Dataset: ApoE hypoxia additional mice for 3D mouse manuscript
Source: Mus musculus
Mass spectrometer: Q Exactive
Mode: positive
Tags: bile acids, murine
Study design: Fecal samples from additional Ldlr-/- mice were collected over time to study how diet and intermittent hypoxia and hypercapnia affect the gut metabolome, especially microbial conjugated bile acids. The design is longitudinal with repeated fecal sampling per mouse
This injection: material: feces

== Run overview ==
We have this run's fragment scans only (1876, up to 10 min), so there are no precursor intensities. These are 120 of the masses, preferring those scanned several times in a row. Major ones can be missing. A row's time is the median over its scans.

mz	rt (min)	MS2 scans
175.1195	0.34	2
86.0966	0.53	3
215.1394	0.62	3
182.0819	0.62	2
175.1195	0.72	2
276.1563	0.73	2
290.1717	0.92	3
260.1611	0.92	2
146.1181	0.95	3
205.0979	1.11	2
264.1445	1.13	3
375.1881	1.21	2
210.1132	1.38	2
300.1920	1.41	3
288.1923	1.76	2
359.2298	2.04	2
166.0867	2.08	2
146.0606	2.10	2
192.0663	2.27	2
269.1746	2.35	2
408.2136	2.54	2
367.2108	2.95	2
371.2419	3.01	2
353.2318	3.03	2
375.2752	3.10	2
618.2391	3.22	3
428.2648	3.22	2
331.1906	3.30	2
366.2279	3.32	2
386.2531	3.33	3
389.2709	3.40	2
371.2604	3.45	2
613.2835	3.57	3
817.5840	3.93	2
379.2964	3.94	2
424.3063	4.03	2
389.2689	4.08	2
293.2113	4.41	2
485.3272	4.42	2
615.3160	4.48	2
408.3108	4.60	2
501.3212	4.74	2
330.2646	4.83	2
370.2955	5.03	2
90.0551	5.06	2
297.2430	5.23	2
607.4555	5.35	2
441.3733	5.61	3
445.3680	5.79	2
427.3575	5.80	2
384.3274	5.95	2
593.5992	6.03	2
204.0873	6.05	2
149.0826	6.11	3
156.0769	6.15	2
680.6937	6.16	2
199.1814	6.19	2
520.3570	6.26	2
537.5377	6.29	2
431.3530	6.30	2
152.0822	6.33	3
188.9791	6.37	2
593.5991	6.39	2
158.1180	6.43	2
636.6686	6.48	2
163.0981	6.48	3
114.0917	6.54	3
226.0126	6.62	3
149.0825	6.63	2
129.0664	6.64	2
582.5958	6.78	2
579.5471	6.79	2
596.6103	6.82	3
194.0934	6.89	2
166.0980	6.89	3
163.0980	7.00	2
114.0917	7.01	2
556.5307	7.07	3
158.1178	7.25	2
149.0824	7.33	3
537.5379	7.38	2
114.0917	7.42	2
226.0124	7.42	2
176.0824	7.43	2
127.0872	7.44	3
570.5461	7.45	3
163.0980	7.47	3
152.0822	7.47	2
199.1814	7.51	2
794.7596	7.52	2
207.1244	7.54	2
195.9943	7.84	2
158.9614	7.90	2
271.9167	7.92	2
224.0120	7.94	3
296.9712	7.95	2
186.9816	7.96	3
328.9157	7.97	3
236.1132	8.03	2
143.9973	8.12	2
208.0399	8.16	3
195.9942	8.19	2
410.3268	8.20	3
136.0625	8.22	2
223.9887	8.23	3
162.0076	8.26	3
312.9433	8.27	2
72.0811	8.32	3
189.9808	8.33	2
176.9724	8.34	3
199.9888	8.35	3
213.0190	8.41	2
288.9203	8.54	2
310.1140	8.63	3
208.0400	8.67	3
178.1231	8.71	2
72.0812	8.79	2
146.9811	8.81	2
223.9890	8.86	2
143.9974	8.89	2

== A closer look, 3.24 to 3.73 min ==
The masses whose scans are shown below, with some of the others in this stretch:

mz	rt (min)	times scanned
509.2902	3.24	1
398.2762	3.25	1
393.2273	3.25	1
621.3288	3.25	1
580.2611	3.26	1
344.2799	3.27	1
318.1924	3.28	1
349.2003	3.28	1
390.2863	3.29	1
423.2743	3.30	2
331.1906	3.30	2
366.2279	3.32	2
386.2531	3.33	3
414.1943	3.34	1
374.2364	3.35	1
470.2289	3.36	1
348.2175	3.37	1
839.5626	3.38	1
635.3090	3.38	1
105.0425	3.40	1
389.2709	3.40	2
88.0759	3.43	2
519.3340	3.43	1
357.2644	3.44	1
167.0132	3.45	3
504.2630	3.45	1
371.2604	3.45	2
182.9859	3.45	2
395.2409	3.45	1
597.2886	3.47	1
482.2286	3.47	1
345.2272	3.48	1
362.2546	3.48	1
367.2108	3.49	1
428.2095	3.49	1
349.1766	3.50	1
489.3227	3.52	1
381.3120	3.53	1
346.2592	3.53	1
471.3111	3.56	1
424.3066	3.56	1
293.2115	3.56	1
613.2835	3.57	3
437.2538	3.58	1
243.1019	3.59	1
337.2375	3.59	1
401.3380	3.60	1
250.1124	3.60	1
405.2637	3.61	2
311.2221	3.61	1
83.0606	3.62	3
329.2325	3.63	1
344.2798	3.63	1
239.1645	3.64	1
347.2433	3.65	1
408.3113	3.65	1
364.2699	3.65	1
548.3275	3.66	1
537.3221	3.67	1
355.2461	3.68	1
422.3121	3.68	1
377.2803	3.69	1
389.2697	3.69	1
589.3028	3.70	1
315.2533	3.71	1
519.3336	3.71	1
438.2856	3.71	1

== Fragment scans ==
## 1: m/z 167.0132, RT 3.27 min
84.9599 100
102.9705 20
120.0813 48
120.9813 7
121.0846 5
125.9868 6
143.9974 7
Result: Probably not a sample metabolite as such: calcium adduct ion, CaC5H7N2O2+. This scan alone may not settle the call. Confidence 0.84.

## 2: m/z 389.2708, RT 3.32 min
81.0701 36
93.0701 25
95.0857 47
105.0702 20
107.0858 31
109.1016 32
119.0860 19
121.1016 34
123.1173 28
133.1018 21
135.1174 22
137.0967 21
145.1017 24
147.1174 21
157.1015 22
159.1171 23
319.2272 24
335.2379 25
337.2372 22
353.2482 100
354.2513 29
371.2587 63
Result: Ion formula probably C24H37O4+. This scan alone may not settle the call. Confidence 0.81.
Assigned peaks: 371.2587: C24H35O3+ (H2O lost) | 353.2482: C24H33O2+ (2 H2O lost) | 337.2372: C20H33O4+ (C4H4 lost) | 335.2379: C24H31O+ (3 H2O lost) | 319.2272: C20H31O3+ (C4H6O lost) | 159.1171: C12H15+ | 157.1015: C12H13+ | 147.1174: C11H15+ | 145.1017: C11H13+ | 137.0967: C9H13O+ | 135.1174: C10H15+ | 133.1018: C10H13+ | 123.1173: C9H15+ | 119.0860: C9H11+ | 109.1016: C8H13+ | 107.0858: C8H11+ | 105.0702: C8H9+ | 95.0857: C7H11+ | 93.0701: C7H9+ | 81.0701: C6H9+

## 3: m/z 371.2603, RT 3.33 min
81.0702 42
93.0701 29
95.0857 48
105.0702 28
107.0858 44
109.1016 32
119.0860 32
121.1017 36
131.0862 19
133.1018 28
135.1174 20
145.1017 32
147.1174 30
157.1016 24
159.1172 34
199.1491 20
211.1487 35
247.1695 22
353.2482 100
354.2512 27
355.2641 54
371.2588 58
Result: Fragments with one fitting formula: 159.1172 C12H15+, 157.1016 C12H13+, 147.1174 C11H15+, 145.1017 C11H13+, 135.1174 C10H15+, 133.1018 C10H13+, 131.0862 C10H11+, 119.0860 C9H11+, 109.1016 C8H13+, 107.0858 C8H11+, 105.0702 C8H9+, 95.0857 C7H11+, 93.0701 C7H9+, 81.0702 C6H9+.

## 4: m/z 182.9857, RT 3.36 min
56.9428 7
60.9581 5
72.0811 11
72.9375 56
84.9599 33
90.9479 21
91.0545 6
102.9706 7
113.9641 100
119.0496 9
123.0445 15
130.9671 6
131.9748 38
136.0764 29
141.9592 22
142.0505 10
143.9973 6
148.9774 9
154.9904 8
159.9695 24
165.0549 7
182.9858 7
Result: Likely inorganic or metal-containing ion. Confidence 0.80.

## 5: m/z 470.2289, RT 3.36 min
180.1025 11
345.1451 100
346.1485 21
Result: Tentative formulas, best first: C25H32N3O6+ 0.56. Top candidate: [M+H]+ of C25H31N3O6. Assuming C25H32N3O6+: fragments: 345.1451 C18H21N2O5+, 180.1025 C10H14NO2+.

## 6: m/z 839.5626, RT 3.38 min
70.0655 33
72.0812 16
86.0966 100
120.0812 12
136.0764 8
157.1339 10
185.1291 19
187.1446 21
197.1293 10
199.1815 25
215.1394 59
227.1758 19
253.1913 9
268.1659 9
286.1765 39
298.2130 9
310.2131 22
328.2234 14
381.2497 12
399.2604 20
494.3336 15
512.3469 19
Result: Ion formula probably C41H75N8O10+. Confidence 0.52.
Assigned peaks: 512.3469: C25H46N5O6+ | 328.2234: C16H30N3O4+ | 310.2131: C16H28N3O3+ | 298.2130: C15H28N3O3+ | 286.1765: C13H24N3O4+ | 268.1659: C13H22N3O3+ | 253.1913: C14H25N2O2+ | 227.1758: C12H23N2O2+ | 215.1394: C10H19N2O3+ | 199.1815: C11H23N2O+ | 197.1293: C10H17N2O2+ | 187.1446: C9H19N2O2+ | 185.1291: C9H17N2O2+ | 157.1339: C8H17N2O+ | 136.0764: C8H10NO+ | 120.0812: C8H10N+ | 86.0966: C5H12N+ | 72.0812: C4H10N+ | 70.0655: C4H8N+

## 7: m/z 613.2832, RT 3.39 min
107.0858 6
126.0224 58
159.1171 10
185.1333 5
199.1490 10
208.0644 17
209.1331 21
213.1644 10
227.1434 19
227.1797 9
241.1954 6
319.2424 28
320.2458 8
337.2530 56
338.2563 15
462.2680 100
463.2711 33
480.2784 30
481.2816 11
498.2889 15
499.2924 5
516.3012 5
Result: Composition C26H49N2O10S2+; not identified further. Confidence 0.99. Class: Steroids and steroid derivatives.
Assigned peaks: 516.3012: C26H46NO7S+ (H3NO3S lost) | 241.1954: C18H25+ | 227.1797: C17H23+ | 227.1434: C16H19O+ | 213.1644: C16H21+ | 208.0644: C7H14NO4S+ | 199.1490: C15H19+ | 185.1333: C14H17+ | 159.1171: C12H15+ | 126.0224: C2H8NO3S+ | 107.0858: C8H11+

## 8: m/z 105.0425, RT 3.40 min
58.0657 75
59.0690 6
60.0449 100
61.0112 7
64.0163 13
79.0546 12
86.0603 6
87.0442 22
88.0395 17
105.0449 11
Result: Composition C4H6N2Na+; not identified further. This ion alone may not settle the call. Some main peaks are unassigned, so the spectrum may be mixed.

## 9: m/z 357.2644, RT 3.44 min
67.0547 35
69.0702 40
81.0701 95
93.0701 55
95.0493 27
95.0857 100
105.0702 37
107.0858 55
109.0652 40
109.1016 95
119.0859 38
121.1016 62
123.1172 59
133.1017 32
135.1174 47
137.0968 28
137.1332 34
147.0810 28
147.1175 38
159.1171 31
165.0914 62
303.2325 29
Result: Neutral losses: 3 H2O to 303.2325. Fragments with one fitting formula: 147.1175 C11H15+, 137.1332 C10H17+, 137.0968 C9H13O+, 135.1174 C10H15+, 133.1017 C10H13+, 123.1172 C9H15+, 119.0859 C9H11+, 109.1016 C8H13+, 109.0652 C7H9O+, 107.0858 C8H11+, 105.0702 C8H9+, 95.0857 C7H11+, 95.0493 C6H7O+, 93.0701 C7H9+, 81.0701 C6H9+, 69.0702 C5H9+, 67.0547 C5H7+.

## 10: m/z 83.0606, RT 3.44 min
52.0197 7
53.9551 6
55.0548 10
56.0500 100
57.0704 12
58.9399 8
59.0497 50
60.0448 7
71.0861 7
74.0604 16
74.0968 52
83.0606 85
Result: Tentatively Fomepizole, Cc1cn[nH]c1 (C4H6N2, [M+H]+).

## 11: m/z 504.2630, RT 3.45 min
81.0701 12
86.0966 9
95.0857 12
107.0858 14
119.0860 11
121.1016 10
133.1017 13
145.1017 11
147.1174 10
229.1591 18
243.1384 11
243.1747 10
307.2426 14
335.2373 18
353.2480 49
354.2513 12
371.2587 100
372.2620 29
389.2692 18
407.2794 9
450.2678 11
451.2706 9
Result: Composition C24H42NO8S+; not identified further.

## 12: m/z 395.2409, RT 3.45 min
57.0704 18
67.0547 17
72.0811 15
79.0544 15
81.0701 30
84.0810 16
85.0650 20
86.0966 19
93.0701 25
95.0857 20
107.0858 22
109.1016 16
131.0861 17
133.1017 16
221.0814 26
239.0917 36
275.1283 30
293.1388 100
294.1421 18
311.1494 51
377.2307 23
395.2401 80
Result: Neutral losses: H2O to 377.2307. Fragments with one fitting formula: 133.1017 C10H13+, 131.0861 C10H11+, 109.1016 C8H13+, 107.0858 C8H11+, 95.0857 C7H11+, 93.0701 C7H9+, 86.0966 C5H12N+, 85.0650 C5H9O+, 84.0810 C5H10N+, 81.0701 C6H9+, 79.0544 C6H7+, 72.0811 C4H10N+, 67.0547 C5H7+, 57.0704 C4H9+. Often a marker: 86.0966 (leucine or isoleucine immonium), 84.0810 (lysine or pipecolate immonium); isomers are possible.

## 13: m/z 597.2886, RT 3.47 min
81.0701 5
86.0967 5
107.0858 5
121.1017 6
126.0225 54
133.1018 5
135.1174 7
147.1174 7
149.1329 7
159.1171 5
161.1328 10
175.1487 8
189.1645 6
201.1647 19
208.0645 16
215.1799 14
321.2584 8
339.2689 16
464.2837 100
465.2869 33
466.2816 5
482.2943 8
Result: Composition C26H49N2O9S2+; not identified further.

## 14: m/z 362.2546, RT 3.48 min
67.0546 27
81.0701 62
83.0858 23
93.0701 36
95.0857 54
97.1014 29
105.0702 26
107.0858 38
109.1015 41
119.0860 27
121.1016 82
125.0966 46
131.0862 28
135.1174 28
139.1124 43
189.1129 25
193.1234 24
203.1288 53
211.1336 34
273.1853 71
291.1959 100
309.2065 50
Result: Likely formula C18H32O6 ([M+NH4]+, ion C18H36NO6+). Confidence 0.98.
Assigned peaks: 309.2065: C18H29O4+ (2 H2O + NH3 lost) | 291.1959: C18H27O3+ | 273.1853: C18H25O2+ | 203.1288: C10H19O4+ (C8H17NO2 lost) | 193.1234: C12H17O2+ | 189.1129: C9H17O4+ (C9H19NO2 lost) | 139.1124: C9H15O+ | 135.1174: C10H15+ | 131.0862: C10H11+ | 125.0966: C8H13O+ | 119.0860: C9H11+ | 109.1015: C8H13+ | 107.0858: C8H11+ | 105.0702: C8H9+ | 97.1014: C7H13+ | 95.0857: C7H11+ | 93.0701: C7H9+ | 83.0858: C6H11+ | 81.0701: C6H9+ | 67.0546: C5H7+
Structure candidates for C18H32O6 [M+NH4]+, most likely first: delta14-10-PhytoF, CCC(O)C=CC1OC(C(O)CCCCCCCC(=O)O)CC1O 7% | delta14-9-PhytoF, CCC(O)C=CC(O)C1CC(O)C(CCCCCCCC(=O)O)O1 7% | FA 18:2+4O, CCC(O)C1CC(O)C(C=CC(O)CCCCCCCC(=O)O)O1 4% | 9-hydroxy-10-oxooctadecanedioic acid, O=C(O)CCCCCCCC(=O)C(O)CCCCCCCC(=O)O 3% | other 79%

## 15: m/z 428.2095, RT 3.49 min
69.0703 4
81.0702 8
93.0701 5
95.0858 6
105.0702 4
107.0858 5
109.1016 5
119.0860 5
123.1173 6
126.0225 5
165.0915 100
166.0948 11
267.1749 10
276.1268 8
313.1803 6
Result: Composition C21H34NO6S+; not identified further. Confidence 1.00. Class: Benzopyrans.
Assigned peaks: 313.1803: C20H25O3+ | 276.1268: C12H22NO4S+ (C9H12O2 lost) | 267.1749: C19H23O+ | 165.0915: C10H13O2+ | 126.0225: C2H8NO3S+ | 123.1173: C9H15+ | 119.0860: C9H11+ | 109.1016: C8H13+ | 107.0858: C8H11+ | 105.0702: C8H9+ | 95.0858: C7H11+ | 93.0701: C7H9+ | 81.0702: C6H9+ | 69.0703: C5H9+

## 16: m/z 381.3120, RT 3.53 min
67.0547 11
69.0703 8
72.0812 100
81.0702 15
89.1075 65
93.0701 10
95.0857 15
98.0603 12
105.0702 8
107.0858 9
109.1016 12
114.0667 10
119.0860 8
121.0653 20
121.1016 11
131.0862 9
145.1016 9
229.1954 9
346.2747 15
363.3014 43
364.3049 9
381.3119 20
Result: Likely formula C22H40N2O3 ([M+H]+, ion C22H41N2O3+). Confidence 0.80.
Assigned peaks: 381.3119: C22H41N2O3+ precursor | 363.3014: C22H39N2O2+ (H2O lost) | 346.2747: C22H36NO2+ (H2O + NH3 lost) | 145.1016: C11H13+ | 131.0862: C10H11+ | 121.0653: C8H9O+ | 119.0860: C9H11+ | 109.1016: C8H13+ | 107.0858: C8H11+ | 105.0702: C8H9+ | 98.0603: C5H8NO+ | 95.0857: C7H11+ | 93.0701: C7H9+ | 89.1075: C4H13N2+ | 81.0702: C6H9+ | 72.0812: C4H10N+ | 69.0703: C5H9+ | 67.0547: C5H7+
Structure candidates for C22H40N2O3 [M+H]+, most likely first: CCCCCC(O)C=CC1CCC(=O)C1CCCCC(=O)NCCCCN (in silico) 11% | other 89%

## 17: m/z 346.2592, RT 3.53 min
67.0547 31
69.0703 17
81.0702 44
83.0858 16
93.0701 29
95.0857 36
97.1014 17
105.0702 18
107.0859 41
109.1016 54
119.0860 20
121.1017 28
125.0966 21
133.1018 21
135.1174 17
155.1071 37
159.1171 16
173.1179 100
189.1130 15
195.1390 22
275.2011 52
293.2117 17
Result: Likely formula C18H32O5 ([M+NH4]+, ion C18H36NO5+). Confidence 0.98. Class: Fatty Acyls.
Assigned peaks: 293.2117: C18H29O3+ (2 H2O + NH3 lost) | 275.2011: C18H27O2+ | 189.1130: C9H17O4+ (C9H19NO lost) | 173.1179: C9H17O3+ (C9H19NO2 lost) | 159.1171: C12H15+ | 155.1071: C9H15O2+ (C9H21NO3 lost) | 135.1174: C10H15+ | 133.1018: C10H13+ | 125.0966: C8H13O+ | 119.0860: C9H11+ | 109.1016: C8H13+ | 107.0859: C8H11+ | 105.0702: C8H9+ | 97.1014: C7H13+ | 95.0857: C7H11+ | 93.0701: C7H9+ | 83.0858: C6H11+ | 81.0702: C6H9+ | 69.0703: C5H9+ | 67.0547: C5H7+

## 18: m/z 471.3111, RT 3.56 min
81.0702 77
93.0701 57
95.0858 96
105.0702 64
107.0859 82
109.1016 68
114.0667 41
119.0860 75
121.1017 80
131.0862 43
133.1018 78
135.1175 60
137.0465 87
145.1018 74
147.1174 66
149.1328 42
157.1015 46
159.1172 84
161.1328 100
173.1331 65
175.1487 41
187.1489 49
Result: Fragments with one fitting formula: 173.1331 C13H17+, 161.1328 C12H17+, 159.1172 C12H15+, 157.1015 C12H13+, 149.1328 C11H17+, 147.1174 C11H15+, 145.1018 C11H13+, 135.1175 C10H15+, 133.1018 C10H13+, 131.0862 C10H11+, 119.0860 C9H11+, 114.0667 C4H8N3O+, 109.1016 C8H13+, 107.0859 C8H11+, 105.0702 C8H9+, 95.0858 C7H11+, 93.0701 C7H9+, 81.0702 C6H9+.

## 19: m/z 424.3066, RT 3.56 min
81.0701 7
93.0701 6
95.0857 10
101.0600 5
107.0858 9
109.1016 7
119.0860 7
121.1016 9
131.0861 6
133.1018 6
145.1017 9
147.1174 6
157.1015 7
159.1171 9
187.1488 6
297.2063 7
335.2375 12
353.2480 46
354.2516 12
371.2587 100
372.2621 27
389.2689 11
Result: [M+NH4]+ of C24H38O5. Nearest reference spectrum 3-Dehydrocholic acid, CC(CCC(=O)O)C1CCC2C3C(O)CC4CC(=O)CCC4(C)C3CC(O)C12C; the fit is partial, so an isomer is as likely.
Assigned peaks: 371.2587: C24H35O3+ (2 H2O + NH3 lost) | 353.2480: C24H33O2+ | 335.2375: C24H31O+ | 159.1171: C12H15+ | 157.1015: C12H13+ | 147.1174: C11H15+ | 145.1017: C11H13+ | 133.1018: C10H13+ | 131.0861: C10H11+ | 119.0860: C9H11+ | 107.0858: C8H11+ | 95.0857: C7H11+ | 93.0701: C7H9+ | 81.0701: C6H9+

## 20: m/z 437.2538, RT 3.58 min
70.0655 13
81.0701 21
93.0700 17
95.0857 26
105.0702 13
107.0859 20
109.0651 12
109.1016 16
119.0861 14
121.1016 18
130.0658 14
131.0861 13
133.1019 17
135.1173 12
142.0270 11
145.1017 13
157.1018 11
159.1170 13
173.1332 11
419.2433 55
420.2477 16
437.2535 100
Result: Formula only (level 4): ion C24H37O7+; adduct uncertain.
Assigned peaks: 437.2535: C24H37O7+ precursor | 419.2433: C24H35O6+ (H2O lost) | 173.1332: C13H17+ | 159.1170: C12H15+ | 157.1018: C12H13+ | 145.1017: C11H13+ | 142.0270: C6H6O4+• | 135.1173: C10H15+ | 133.1019: C10H13+ | 131.0861: C10H11+ | 119.0861: C9H11+ | 109.1016: C8H13+ | 109.0651: C7H9O+ | 107.0859: C8H11+ | 105.0702: C8H9+ | 95.0857: C7H11+ | 93.0700: C7H9+ | 81.0701: C6H9+

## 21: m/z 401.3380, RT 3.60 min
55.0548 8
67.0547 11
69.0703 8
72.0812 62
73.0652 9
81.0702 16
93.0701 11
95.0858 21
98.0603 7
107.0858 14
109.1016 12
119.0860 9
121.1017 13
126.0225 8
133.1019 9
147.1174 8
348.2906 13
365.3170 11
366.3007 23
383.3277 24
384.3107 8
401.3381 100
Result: Likely formula C22H44N2O4 ([M+H]+, ion C22H45N2O4+). Confidence 0.94.
Assigned peaks: 401.3381: C22H45N2O4+ precursor | 384.3107: C22H42NO4+ (NH3 lost) | 383.3277: C22H43N2O3+ (H2O lost) | 366.3007: C22H40NO3+ (H2O + NH3 lost) | 365.3170: C22H41N2O2+ (2 H2O lost) | 348.2906: C22H38NO2+ (2 H2O + NH3 lost) | 147.1174: C11H15+ | 133.1019: C10H13+ | 119.0860: C9H11+ | 109.1016: C8H13+ | 107.0858: C8H11+ | 98.0603: C5H8NO+ | 95.0858: C7H11+ | 93.0701: C7H9+ | 81.0702: C6H9+ | 73.0652: C4H9O+ | 72.0812: C4H10N+ | 69.0703: C5H9+ | 67.0547: C5H7+ | 55.0548: C4H7+

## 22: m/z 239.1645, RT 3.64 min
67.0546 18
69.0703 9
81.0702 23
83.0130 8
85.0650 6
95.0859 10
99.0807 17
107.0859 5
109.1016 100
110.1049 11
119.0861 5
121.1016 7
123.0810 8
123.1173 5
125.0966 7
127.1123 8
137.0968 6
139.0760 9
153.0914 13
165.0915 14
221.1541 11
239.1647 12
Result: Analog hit: 3-hydroxy-4-decenoic acid | CCCCCC=CC(O)CC(=O)O | [M+H-H2O]+ | delta +70.0419 | +C4H6O. 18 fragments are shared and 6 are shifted. That gives C14H23O3+. The formula is firmer than the structure.
Assigned peaks: 239.1647: C14H23O3+ precursor | 221.1541: C14H21O2+ (H2O lost) | 165.0915: C10H13O2+ (C4H10O lost) | 153.0914: C9H13O2+ (C5H10O lost) | 139.0760: C8H11O2+ (C6H12O lost) | 137.0968: C9H13O+ (C5H10O2 lost) | 127.1123: C8H15O+ (C6H8O2 lost) | 125.0966: C8H13O+ (C6H10O2 lost) | 123.1173: C9H15+ (C5H8O3 lost) | 123.0810: C8H11O+ (C6H12O2 lost) | 109.1016: C8H13+ (C6H10O3 lost) | 107.0859: C8H11+ (C6H12O3 lost) | 99.0807: C6H11O+ (C8H12O2 lost) | 95.0859: C7H11+ (C7H12O3 lost) | 85.0650: C5H9O+ (C9H14O2 lost) | 81.0702: C6H9+ (C8H14O3 lost) | 69.0703: C5H9+ (C9H14O3 lost) | 67.0546: C5H7+ (C9H16O3 lost)

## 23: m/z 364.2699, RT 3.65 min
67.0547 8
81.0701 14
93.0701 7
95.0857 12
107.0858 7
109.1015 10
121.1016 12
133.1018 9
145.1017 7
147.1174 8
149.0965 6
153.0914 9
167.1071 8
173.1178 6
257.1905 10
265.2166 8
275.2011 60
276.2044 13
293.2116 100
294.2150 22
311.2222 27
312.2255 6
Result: Likely formula C18H34O6 ([M+NH4]+, ion C18H38NO6+). Confidence 0.98. Class: Fatty Acyls.
Assigned peaks: 311.2222: C18H31O4+ (2 H2O + NH3 lost) | 293.2116: C18H29O3+ | 275.2011: C18H27O2+ | 265.2166: C17H29O2+ | 173.1178: C9H17O3+ (C9H21NO3 lost) | 167.1071: C10H15O2+ | 153.0914: C9H13O2+ | 149.0965: C10H13O+ | 147.1174: C11H15+ | 145.1017: C11H13+ | 133.1018: C10H13+ | 109.1015: C8H13+ | 107.0858: C8H11+ | 95.0857: C7H11+ | 93.0701: C7H9+ | 81.0701: C6H9+ | 67.0547: C5H7+
Structure candidates for C18H34O6 [M+NH4]+, most likely first: Phloionic acid, O=C(O)CCCCCCCC(O)C(O)CCCCCCCC(=O)O 46% | other 54%

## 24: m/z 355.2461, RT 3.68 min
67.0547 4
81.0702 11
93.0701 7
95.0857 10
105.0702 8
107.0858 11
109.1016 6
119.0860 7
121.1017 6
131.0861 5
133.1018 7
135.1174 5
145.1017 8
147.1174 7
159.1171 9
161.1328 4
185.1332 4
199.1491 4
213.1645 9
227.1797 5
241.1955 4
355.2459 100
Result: Likely formula C18H36O5 ([M+Na]+, ion C18H36NaO5+). Confidence 0.92. Class: Fatty Acyls. This ion alone may not settle the call.
Assigned peaks: 355.2459: C18H36NaO5+ precursor | 227.1797: C17H23+ | 213.1645: C16H21+ | 199.1491: C15H19+ | 185.1332: C14H17+ | 161.1328: C12H17+ | 159.1171: C12H15+ | 147.1174: C11H15+ | 145.1017: C11H13+ | 135.1174: C10H15+ | 133.1018: C10H13+ | 131.0861: C10H11+ | 119.0860: C9H11+ | 109.1016: C8H13+ | 107.0858: C8H11+ | 105.0702: C8H9+ | 95.0857: C7H11+ | 93.0701: C7H9+ | 81.0702: C6H9+ | 67.0547: C5H7+

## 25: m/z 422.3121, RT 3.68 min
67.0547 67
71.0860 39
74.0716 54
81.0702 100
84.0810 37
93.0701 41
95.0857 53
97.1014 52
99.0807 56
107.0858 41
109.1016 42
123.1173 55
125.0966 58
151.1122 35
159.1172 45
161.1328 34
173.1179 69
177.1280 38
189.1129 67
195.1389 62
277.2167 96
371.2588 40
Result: Composition C21H44NO7+; not identified further. Confidence 0.97. Class: Fatty Acyls.
Assigned peaks: 277.2167: C18H29O2+ | 195.1389: C12H19O2+ | 189.1129: C9H17O4+ | 177.1280: C12H17O+ | 173.1179: C9H17O3+ | 161.1328: C12H17+ | 159.1172: C12H15+ | 151.1122: C10H15O+ | 125.0966: C8H13O+ | 123.1173: C9H15+ | 109.1016: C8H13+ | 107.0858: C8H11+ | 99.0807: C6H11O+ | 97.1014: C7H13+ | 95.0857: C7H11+ | 93.0701: C7H9+ | 81.0702: C6H9+ | 71.0860: C5H11+ | 67.0547: C5H7+

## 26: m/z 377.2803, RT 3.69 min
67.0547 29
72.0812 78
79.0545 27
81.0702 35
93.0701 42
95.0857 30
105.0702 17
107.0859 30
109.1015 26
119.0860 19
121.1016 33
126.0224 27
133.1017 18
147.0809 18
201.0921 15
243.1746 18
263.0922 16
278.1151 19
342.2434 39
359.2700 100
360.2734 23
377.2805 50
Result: Composition C22H37N2O3+; not identified further. Confidence 0.99.
Assigned peaks: 377.2805: C22H37N2O3+ precursor | 359.2700: C22H35N2O2+ (H2O lost) | 342.2434: C22H32NO2+ (H2O + NH3 lost) | 243.1746: C17H23O+ (C5H14N2O2 lost) | 201.0921: C13H13O2+ | 147.0809: C10H11O+ | 133.1017: C10H13+ | 119.0860: C9H11+ | 109.1015: C8H13+ | 107.0859: C8H11+ | 105.0702: C8H9+ | 95.0857: C7H11+ | 93.0701: C7H9+ | 81.0702: C6H9+ | 79.0545: C6H7+ | 72.0812: C4H10N+ | 67.0547: C5H7+

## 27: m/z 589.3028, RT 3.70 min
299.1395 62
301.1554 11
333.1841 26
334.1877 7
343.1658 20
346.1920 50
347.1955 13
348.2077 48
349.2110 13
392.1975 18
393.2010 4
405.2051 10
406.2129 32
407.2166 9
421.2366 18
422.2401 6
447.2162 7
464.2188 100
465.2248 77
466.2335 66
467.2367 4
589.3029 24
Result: Likely formula C33H40N4O6 ([M+H]+, ion C33H41N4O6+). Confidence 0.97. Class: Tetrapyrroles and derivatives.
Assigned peaks: 589.3029: C33H41N4O6+ precursor | 466.2335: C26H32N3O5+ (C7H9NO lost) | 464.2188: C26H30N3O5+ (C7H11NO lost) | 421.2366: C25H31N3O3+• | 406.2129: C24H28N3O3+ (C9H13NO3 lost) | 405.2051: C24H27N3O3+• | 392.1975: C23H26N3O3+ (C10H15NO3 lost) | 348.2077: C22H26N3O+ | 346.1920: C22H24N3O+ | 343.1658: C19H23N2O4+ | 333.1841: C21H23N3O+• | 301.1554: C17H21N2O3+ | 299.1395: C17H19N2O3+

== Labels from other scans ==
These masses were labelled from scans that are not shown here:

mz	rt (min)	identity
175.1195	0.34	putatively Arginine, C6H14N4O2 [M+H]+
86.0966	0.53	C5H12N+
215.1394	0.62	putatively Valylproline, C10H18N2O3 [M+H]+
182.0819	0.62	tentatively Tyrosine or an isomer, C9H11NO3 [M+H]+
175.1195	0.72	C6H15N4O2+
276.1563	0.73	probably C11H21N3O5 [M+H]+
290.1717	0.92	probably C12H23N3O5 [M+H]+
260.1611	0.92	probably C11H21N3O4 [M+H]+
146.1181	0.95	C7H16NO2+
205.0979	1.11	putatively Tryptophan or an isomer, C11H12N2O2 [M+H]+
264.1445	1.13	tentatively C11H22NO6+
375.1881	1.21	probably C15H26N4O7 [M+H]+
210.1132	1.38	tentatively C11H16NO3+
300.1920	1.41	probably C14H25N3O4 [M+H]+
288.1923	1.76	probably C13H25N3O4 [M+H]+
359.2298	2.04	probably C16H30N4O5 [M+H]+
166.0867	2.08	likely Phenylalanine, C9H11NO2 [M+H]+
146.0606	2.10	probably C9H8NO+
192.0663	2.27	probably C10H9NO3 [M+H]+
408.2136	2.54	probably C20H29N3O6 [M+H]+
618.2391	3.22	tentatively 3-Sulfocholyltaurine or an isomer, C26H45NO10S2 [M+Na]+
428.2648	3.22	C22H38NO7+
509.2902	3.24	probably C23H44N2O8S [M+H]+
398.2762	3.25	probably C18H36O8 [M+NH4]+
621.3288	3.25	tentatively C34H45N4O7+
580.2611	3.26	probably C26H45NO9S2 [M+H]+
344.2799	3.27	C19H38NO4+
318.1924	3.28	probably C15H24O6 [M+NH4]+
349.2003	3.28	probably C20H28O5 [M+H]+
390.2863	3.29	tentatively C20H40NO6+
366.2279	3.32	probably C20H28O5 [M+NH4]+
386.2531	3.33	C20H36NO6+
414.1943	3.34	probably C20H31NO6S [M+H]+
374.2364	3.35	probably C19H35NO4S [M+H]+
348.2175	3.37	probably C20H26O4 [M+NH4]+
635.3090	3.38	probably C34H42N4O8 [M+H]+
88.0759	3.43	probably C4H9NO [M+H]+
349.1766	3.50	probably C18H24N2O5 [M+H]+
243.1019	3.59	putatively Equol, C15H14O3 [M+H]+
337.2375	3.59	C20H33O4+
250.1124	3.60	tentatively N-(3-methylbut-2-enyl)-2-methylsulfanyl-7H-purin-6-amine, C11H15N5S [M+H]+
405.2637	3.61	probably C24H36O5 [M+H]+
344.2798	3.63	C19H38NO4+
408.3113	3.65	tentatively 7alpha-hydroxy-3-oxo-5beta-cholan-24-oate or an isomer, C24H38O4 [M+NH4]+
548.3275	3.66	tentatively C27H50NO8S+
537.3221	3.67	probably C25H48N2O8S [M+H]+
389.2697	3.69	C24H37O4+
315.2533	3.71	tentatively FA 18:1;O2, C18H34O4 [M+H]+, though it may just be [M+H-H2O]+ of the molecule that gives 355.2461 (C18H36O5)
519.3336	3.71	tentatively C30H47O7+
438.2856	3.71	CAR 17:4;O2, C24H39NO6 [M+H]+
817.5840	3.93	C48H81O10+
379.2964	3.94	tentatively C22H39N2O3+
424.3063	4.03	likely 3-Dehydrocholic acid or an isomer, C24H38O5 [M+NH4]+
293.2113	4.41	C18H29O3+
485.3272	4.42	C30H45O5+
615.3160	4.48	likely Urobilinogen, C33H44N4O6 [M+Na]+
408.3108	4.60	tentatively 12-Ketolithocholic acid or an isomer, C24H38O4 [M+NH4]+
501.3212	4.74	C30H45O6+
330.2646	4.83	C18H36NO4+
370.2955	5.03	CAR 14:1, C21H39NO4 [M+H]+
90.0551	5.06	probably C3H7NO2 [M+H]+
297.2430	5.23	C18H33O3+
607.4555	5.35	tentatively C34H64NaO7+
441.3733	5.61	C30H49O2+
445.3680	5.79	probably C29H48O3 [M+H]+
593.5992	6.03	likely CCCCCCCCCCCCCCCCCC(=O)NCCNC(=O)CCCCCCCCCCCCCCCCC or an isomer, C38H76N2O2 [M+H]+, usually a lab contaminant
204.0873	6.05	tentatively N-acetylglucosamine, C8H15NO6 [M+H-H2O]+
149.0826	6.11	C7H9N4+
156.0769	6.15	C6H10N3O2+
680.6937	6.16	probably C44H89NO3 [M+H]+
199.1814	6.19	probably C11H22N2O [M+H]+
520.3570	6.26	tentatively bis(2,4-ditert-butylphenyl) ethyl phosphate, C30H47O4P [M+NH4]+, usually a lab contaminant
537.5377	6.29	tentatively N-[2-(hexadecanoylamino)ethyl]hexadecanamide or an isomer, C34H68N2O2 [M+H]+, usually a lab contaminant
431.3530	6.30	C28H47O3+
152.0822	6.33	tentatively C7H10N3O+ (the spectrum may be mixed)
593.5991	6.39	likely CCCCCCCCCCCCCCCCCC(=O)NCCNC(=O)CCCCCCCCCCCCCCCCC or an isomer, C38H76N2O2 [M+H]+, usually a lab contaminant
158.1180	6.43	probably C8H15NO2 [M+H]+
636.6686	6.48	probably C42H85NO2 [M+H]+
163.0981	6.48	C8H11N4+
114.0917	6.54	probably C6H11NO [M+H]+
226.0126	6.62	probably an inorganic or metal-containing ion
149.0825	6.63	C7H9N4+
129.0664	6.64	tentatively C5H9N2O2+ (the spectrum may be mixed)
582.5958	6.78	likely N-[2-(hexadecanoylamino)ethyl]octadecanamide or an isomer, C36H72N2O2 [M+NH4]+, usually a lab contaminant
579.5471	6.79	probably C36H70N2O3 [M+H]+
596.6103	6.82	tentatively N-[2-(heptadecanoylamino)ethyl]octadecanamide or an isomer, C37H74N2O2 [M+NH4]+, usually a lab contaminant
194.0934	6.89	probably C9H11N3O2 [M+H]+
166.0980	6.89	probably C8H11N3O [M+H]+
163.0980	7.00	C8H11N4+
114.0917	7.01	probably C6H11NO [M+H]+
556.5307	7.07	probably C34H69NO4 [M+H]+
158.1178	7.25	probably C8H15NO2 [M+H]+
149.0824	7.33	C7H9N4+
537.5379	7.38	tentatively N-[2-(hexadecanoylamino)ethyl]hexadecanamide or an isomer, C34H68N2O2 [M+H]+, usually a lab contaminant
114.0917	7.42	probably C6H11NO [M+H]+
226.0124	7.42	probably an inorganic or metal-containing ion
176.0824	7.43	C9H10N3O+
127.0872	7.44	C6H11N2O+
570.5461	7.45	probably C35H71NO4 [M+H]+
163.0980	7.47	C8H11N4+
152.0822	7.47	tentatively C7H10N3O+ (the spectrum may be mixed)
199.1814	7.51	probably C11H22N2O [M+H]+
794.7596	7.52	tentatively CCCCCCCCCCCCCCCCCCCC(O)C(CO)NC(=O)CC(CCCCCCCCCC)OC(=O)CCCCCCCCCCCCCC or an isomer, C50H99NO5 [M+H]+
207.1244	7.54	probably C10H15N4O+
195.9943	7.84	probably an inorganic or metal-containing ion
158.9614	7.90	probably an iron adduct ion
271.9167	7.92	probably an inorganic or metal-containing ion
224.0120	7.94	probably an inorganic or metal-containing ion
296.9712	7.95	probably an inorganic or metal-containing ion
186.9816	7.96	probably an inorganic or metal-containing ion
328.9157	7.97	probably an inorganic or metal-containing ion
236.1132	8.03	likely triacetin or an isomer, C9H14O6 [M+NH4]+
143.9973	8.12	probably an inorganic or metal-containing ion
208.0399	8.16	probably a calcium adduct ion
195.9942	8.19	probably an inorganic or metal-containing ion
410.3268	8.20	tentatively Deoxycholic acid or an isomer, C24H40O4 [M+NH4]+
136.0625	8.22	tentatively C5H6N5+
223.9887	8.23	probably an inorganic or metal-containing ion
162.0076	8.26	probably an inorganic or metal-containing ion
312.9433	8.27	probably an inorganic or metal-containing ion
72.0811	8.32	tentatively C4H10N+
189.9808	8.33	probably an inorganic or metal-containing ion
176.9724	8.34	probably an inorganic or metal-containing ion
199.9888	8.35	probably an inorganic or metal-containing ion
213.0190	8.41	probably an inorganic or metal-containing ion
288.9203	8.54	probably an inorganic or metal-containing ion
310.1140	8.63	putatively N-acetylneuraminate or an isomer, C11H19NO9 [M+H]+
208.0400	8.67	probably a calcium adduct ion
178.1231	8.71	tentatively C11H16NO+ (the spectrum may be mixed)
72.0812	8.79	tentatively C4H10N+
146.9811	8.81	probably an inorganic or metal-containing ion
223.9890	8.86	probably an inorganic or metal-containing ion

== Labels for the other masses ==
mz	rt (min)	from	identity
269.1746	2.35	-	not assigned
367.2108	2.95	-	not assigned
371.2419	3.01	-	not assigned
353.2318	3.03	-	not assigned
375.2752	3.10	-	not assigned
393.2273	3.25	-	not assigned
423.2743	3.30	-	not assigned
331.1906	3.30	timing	probably [M+H-H2O]+ of the molecule that gives 349.2003 (C20H28O5)
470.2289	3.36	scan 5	not assigned
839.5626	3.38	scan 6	tentatively C41H75N8O10+
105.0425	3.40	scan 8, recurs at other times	probably C4H6N2Na+ (the spectrum may be mixed) (perhaps background, or a peak's tail)
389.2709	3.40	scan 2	tentatively C24H37O4+
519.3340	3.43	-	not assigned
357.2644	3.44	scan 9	not assigned
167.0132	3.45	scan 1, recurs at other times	probably a calcium adduct ion (perhaps background, or a peak's tail)
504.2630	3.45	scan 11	probably C24H42NO8S+
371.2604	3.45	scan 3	not assigned
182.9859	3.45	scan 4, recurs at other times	probably an inorganic or metal-containing ion (perhaps background, or a peak's tail)
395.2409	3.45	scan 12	not assigned
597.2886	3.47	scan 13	probably C26H49N2O9S2+
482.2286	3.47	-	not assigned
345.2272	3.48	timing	probably [M+H]+ of the molecule that gives 362.2546 (C18H32O6)
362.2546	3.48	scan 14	probably C18H32O6 [M+NH4]+
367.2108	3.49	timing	probably [M+Na]+ of the molecule that gives 362.2546 (C18H32O6)
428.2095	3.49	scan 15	C21H34NO6S+
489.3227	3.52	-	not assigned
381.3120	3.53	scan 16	probably C22H40N2O3 [M+H]+
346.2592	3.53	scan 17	probably C18H32O5 [M+NH4]+
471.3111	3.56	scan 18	not assigned
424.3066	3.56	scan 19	tentatively 3-Dehydrocholic acid or an isomer, C24H38O5 [M+NH4]+
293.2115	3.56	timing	probably [M+H-2H2O]+ of the molecule that gives 346.2592 (C18H32O5)
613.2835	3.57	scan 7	C26H49N2O10S2+
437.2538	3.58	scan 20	C24H37O7+
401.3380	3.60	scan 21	probably C22H44N2O4 [M+H]+
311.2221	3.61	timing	probably [M+H-H2O]+ of the molecule that gives 346.2592 (C18H32O5)
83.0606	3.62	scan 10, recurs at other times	tentatively Fomepizole, C4H6N2 [M+H]+ (perhaps background, or a peak's tail)
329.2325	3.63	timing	probably [M+H-H2O]+ of the molecule that gives 364.2699 (C18H34O6)
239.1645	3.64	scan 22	C14H23O3+
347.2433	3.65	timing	probably [M+H]+ of the molecule that gives 364.2699 (C18H34O6)
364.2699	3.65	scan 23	probably C18H34O6 [M+NH4]+
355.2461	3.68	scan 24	probably C18H36O5 [M+Na]+
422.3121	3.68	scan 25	C21H44NO7+
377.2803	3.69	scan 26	C22H37N2O3+
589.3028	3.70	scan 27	probably C33H40N4O6 [M+H]+
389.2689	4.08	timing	probably [M+H-H2O]+ of the molecule that gives 424.3063 (likely 3-Dehydrocholic acid or an isomer)
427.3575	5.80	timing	probably [M+H-H2O]+ of the molecule that gives 445.3680 (C29H48O3)
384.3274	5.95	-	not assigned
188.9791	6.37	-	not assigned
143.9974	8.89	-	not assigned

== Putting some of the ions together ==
- At 3.28 min, 2 masses probably come from one molecule, C20H28O5: 349.2003 [M+H]+ and 331.1906 [M+H-H2O]+.
- At 3.48 min, 3 masses probably come from one molecule, C18H32O6: 362.2546 [M+NH4]+, 345.2272 [M+H]+ and 367.2108 [M+Na]+.
- At 3.53 min, 3 masses probably come from one molecule, C18H32O5: 346.2592 [M+NH4]+, 311.2221 [M+H-H2O]+ and 293.2115 [M+H-2H2O]+.
- At 3.65 min, 3 masses probably come from one molecule, C18H34O6: 364.2699 [M+NH4]+, 347.2433 [M+H]+ and 329.2325 [M+H-H2O]+.
- At 4.03 min, 2 masses probably come from one molecule, likely 3-Dehydrocholic acid or an isomer (C24H38O5): 424.3063 [M+NH4]+ and 389.2689 [M+H-H2O]+.
- At 5.79 min, 2 masses probably come from one molecule, C29H48O3: 445.3680 [M+H]+ and 427.3575 [M+H-H2O]+.